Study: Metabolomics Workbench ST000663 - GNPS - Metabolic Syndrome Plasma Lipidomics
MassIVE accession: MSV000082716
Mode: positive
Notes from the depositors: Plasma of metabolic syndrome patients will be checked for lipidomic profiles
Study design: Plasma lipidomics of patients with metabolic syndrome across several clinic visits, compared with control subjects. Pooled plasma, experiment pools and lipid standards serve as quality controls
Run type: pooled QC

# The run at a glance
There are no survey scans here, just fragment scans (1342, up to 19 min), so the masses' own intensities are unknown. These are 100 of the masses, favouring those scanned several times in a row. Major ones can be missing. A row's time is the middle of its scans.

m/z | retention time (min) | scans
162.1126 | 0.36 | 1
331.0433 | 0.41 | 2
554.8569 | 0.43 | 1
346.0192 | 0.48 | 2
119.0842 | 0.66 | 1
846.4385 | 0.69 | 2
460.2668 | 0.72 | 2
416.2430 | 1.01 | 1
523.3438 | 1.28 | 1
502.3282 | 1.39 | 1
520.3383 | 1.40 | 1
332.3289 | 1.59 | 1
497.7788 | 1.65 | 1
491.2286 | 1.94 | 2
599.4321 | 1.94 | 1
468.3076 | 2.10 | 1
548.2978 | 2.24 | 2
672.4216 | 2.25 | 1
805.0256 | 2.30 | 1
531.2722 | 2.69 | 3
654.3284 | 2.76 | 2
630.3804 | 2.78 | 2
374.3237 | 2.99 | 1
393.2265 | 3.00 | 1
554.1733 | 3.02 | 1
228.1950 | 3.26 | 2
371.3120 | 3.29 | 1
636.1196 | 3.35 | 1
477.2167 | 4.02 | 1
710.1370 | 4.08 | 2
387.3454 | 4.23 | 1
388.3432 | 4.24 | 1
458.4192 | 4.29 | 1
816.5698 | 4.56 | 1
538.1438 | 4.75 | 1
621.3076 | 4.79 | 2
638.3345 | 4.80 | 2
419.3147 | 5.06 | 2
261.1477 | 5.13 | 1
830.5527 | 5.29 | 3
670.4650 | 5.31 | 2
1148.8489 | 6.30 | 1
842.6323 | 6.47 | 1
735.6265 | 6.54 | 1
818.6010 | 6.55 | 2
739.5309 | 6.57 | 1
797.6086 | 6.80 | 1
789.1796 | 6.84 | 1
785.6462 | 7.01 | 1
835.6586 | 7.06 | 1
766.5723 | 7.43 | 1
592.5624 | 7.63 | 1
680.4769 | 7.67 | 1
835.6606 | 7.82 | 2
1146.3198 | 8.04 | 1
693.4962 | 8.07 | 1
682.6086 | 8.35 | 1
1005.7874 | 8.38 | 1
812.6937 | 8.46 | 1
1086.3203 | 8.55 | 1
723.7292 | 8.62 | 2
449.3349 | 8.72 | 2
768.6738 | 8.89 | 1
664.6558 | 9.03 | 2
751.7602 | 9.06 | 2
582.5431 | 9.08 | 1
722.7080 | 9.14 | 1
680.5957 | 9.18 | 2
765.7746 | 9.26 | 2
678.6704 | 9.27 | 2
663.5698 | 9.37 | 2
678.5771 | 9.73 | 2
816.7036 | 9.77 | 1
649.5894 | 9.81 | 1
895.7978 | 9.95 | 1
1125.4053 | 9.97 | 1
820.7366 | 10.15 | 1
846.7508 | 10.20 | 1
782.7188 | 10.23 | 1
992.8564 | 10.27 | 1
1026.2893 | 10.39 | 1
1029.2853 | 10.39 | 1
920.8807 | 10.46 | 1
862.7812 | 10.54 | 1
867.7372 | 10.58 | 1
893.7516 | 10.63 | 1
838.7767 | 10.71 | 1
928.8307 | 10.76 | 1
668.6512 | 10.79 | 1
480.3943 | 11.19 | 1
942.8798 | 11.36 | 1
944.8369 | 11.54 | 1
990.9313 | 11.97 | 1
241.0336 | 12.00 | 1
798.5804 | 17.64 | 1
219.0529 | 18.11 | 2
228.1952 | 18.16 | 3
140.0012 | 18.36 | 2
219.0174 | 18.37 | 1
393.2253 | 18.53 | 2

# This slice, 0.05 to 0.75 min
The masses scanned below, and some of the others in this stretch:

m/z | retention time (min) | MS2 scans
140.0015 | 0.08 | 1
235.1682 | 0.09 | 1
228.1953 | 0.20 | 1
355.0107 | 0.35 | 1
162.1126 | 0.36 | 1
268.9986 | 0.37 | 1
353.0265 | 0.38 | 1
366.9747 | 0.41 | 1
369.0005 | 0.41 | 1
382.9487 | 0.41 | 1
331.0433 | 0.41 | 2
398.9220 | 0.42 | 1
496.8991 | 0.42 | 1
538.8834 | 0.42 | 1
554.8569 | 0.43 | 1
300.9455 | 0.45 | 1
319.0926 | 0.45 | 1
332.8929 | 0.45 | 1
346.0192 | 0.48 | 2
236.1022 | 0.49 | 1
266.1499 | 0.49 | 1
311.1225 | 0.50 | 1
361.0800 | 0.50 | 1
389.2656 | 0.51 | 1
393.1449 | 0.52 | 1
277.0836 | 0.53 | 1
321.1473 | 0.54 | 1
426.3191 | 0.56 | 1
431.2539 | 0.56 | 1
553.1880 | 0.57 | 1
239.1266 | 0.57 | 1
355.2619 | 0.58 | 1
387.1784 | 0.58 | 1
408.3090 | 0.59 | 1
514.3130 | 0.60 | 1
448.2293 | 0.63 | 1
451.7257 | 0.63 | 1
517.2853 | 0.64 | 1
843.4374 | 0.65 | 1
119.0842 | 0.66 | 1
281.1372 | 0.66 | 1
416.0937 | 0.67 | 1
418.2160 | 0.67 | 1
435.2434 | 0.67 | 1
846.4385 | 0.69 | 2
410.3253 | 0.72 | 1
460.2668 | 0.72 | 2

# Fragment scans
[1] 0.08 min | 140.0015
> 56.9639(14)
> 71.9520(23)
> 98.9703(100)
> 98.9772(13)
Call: Reads as inorganic or metal-containing ion.

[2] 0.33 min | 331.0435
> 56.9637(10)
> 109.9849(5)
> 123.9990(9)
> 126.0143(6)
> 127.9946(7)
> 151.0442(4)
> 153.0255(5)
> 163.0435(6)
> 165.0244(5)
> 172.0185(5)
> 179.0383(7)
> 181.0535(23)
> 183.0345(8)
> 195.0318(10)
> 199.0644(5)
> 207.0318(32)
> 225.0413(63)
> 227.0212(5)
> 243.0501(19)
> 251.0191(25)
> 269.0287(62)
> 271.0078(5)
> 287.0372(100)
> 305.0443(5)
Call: Reads as calcium adduct ion (CaC10H15N2O8+). This scan alone may not settle the call.

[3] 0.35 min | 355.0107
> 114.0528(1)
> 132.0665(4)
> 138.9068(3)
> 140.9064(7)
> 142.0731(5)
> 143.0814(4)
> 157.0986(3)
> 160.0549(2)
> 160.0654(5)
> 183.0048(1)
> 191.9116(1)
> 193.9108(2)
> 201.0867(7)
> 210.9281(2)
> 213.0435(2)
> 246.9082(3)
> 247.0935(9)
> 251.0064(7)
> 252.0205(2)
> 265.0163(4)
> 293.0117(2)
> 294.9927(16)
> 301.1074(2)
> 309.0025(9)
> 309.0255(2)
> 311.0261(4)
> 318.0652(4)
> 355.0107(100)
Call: Losses from the precursor: C2H4O2 to 294.9927. By mass alone: 143.0814 C6H11N2O2+, 132.0665 C5H10NO3+. No formula scored well. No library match.

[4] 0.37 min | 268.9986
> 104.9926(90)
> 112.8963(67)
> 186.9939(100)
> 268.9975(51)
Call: Reads as salt cluster ion (C6H9O6Na4+). This scan alone may not settle the call.

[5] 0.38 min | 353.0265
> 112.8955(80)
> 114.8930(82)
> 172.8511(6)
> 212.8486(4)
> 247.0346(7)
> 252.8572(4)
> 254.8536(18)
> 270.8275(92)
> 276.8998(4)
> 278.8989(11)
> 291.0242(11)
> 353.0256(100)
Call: Reads as inorganic or metal-containing ion.

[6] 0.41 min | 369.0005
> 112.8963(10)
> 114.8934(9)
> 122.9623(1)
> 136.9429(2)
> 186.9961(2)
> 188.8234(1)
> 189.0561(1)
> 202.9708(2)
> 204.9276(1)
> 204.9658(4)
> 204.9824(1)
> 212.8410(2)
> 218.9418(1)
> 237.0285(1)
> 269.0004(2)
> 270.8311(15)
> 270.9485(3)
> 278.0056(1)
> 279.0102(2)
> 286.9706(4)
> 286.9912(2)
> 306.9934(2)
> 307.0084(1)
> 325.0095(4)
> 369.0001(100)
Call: Reads as inorganic or metal-containing ion.

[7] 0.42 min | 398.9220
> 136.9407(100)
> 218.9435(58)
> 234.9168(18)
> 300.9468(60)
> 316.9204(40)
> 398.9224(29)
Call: Reads as inorganic or metal-containing ion.

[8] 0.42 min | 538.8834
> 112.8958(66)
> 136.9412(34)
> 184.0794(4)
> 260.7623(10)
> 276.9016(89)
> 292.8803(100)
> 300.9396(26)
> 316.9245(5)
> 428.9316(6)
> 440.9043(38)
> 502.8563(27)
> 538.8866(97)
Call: Reads as inorganic or metal-containing ion.

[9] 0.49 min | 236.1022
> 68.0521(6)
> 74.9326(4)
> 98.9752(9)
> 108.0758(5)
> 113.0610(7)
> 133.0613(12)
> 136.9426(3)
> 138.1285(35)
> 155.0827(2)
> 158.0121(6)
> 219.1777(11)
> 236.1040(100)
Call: Ion formula probably C9H19NO4P+. This scan alone may not settle the call.

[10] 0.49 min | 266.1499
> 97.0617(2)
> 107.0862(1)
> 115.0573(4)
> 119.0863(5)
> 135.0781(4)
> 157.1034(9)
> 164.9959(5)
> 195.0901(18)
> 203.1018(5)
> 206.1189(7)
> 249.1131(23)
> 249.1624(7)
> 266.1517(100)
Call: By mass alone: 119.0863 C9H11+, 107.0862 C8H11+. No formula scored well. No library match.

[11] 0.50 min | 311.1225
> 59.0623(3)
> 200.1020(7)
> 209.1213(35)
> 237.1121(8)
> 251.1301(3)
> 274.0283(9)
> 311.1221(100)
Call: Ion formula probably C14H19N2O6+. This spectrum alone may not be enough to confirm it.

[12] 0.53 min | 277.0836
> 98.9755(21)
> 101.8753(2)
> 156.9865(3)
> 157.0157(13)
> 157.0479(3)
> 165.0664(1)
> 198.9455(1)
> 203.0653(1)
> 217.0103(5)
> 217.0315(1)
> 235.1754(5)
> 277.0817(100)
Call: Candidate ion formulas, none certain: C13H14ClN4O+, score 0.19; C10H17N2O5S+, score 0.11. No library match.

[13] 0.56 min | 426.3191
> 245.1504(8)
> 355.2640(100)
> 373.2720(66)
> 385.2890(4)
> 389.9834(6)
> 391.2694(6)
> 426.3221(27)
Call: Tentatively cholic acid, CC(CCC(=O)O)C1CCC2C3C(O)CC4CC(O)CCC4(C)C3CC(O)C12C (C24H40O5, [M+NH4]+). Class: Steroids and steroid derivatives.
Peak formulas, by exact mass:
m/z 355.2640 C24H35O2+
m/z 373.2720 C24H37O3+ (loss of 2 H2O + NH3)
m/z 426.3221 C24H44NO5+ precursor
Chance of each structure for C24H40O5 [M+NH4]+:
cholic acid, CC(CCC(=O)O)C1CCC2C3C(O)CC4CC(O)CCC4(C)C3CC(O)C12C (63%)
avicholic acid, CC(CCC(=O)O)C1C(O)CC2C3C(O)CC4CC(O)CCC4(C)C3CCC21C (4%)
none of these (33%)

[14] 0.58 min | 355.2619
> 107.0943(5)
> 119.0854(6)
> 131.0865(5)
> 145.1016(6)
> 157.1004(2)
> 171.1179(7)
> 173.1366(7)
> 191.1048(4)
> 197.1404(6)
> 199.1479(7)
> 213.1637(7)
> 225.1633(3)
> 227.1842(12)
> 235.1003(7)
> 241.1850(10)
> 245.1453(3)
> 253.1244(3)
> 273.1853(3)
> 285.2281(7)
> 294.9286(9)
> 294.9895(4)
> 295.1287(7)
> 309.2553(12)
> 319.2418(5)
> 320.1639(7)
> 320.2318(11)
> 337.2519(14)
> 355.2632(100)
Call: The ion is C24H35O2+.

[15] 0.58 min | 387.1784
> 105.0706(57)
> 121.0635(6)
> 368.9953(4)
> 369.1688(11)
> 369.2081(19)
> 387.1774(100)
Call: Losses from the precursor: H2O to 369.1688. By mass alone: 105.0706 C8H9+. No formula scored well. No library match.

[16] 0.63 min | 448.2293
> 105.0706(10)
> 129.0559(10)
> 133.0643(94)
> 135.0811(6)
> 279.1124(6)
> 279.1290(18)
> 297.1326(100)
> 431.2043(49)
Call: C24H34NO7+; most likely C24H30O7 as [M+NH4]+. No structure assigned.
Peak formulas, by exact mass:
m/z 105.0706 C8H9+
m/z 133.0643 C9H9O+
m/z 135.0811 C9H11O+
m/z 297.1326 C15H21O6+
m/z 431.2043 C24H31O7+ (loss of NH3)

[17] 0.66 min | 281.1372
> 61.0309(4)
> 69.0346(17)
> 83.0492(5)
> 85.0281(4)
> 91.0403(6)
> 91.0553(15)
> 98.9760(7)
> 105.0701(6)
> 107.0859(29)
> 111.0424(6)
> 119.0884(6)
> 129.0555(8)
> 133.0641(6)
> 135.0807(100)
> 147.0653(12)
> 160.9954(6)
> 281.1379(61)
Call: The ion is C15H21O5+.
Peak formulas, by exact mass:
m/z 69.0346 C4H5O+
m/z 83.0492 C5H7O+
m/z 85.0281 C4H5O2+
m/z 91.0553 C7H7+
m/z 105.0701 C8H9+
m/z 107.0859 C8H11+
m/z 129.0555 C6H9O3+
m/z 133.0641 C9H9O+
m/z 135.0807 C9H11O+
m/z 147.0653 C6H11O4+
m/z 281.1379 C15H21O5+ precursor

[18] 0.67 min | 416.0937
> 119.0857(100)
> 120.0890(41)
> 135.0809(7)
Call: By mass alone: 135.0809 C9H11O+, 119.0857 C9H11+. No formula scored well. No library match.

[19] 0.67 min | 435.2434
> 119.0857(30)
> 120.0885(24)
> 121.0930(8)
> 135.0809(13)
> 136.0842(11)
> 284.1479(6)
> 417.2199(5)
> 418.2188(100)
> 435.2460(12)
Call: Losses from the precursor: NH3 to 418.2188. By mass alone: 135.0809 C9H11O+, 119.0857 C9H11+. Candidate ion formulas, none certain: C19H39N4O3S2+, score 0.25; C21H36N2NaO6+, score 0.18. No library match.

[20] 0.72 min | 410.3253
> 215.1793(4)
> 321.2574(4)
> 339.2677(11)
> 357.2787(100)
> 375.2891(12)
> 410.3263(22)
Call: [M+NH4]+ of C24H40O4: ChenoDeoxyCholic acid, CC(CCC(=O)O)C1CCC2C3C(O)CC4CC(O)CCC4(C)C3CCC12C, or an isomer much like it. Class: Steroids and steroid derivatives.
Peak formulas, by exact mass:
m/z 215.1793 C16H23+
m/z 321.2574 C24H33+
m/z 339.2677 C24H35O+
m/z 357.2787 C24H37O2+ (loss of 2 H2O + NH3)
m/z 375.2891 C24H39O3+ (loss of H2O + NH3)
m/z 410.3263 C24H44NO4+ precursor

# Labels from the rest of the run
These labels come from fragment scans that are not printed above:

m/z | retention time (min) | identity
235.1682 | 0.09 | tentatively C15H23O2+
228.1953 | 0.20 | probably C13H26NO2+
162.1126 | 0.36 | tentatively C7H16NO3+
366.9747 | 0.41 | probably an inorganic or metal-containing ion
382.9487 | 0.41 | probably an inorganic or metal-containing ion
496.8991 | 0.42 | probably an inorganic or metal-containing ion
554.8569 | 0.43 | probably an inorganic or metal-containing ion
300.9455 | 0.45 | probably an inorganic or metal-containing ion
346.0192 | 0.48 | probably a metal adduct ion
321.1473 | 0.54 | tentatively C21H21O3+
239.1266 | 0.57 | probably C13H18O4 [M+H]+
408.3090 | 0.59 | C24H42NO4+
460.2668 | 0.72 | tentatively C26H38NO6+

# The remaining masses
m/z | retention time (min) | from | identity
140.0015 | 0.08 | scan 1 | probably an inorganic or metal-containing ion
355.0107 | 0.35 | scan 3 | unknown
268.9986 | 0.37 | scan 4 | probably a salt cluster ion
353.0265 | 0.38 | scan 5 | probably an inorganic or metal-containing ion
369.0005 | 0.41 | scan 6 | probably an inorganic or metal-containing ion
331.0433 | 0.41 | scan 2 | probably a calcium adduct ion
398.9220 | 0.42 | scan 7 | probably an inorganic or metal-containing ion
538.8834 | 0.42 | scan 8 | probably an inorganic or metal-containing ion
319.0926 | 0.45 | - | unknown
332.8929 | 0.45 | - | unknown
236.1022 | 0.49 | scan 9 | tentatively C9H19NO4P+
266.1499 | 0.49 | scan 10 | unknown
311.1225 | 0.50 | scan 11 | tentatively C14H19N2O6+
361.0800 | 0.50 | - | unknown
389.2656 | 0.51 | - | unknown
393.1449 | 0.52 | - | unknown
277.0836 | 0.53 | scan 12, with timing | probably [M+K]+ of the molecule that gives 239.1266 (C13H18O4)
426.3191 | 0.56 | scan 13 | tentatively cholic acid, C24H40O5 [M+NH4]+
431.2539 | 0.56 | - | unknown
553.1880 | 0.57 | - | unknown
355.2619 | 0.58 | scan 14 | probably C24H35O2+
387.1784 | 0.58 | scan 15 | unknown
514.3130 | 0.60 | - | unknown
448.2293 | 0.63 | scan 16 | probably C24H30O7 [M+NH4]+
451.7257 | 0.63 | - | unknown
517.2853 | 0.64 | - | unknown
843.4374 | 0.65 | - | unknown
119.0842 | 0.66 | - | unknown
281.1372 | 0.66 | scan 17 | C15H21O5+
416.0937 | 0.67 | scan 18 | unknown
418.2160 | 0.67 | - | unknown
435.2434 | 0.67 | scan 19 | unknown
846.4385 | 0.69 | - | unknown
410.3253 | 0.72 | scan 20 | ChenoDeoxyCholic acid or an isomer, C24H40O4 [M+NH4]+

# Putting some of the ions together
- At 0.57 min, 2 masses probably come from one molecule, C13H18O4: 239.1266 [M+H]+ and 277.0836 [M+K]+.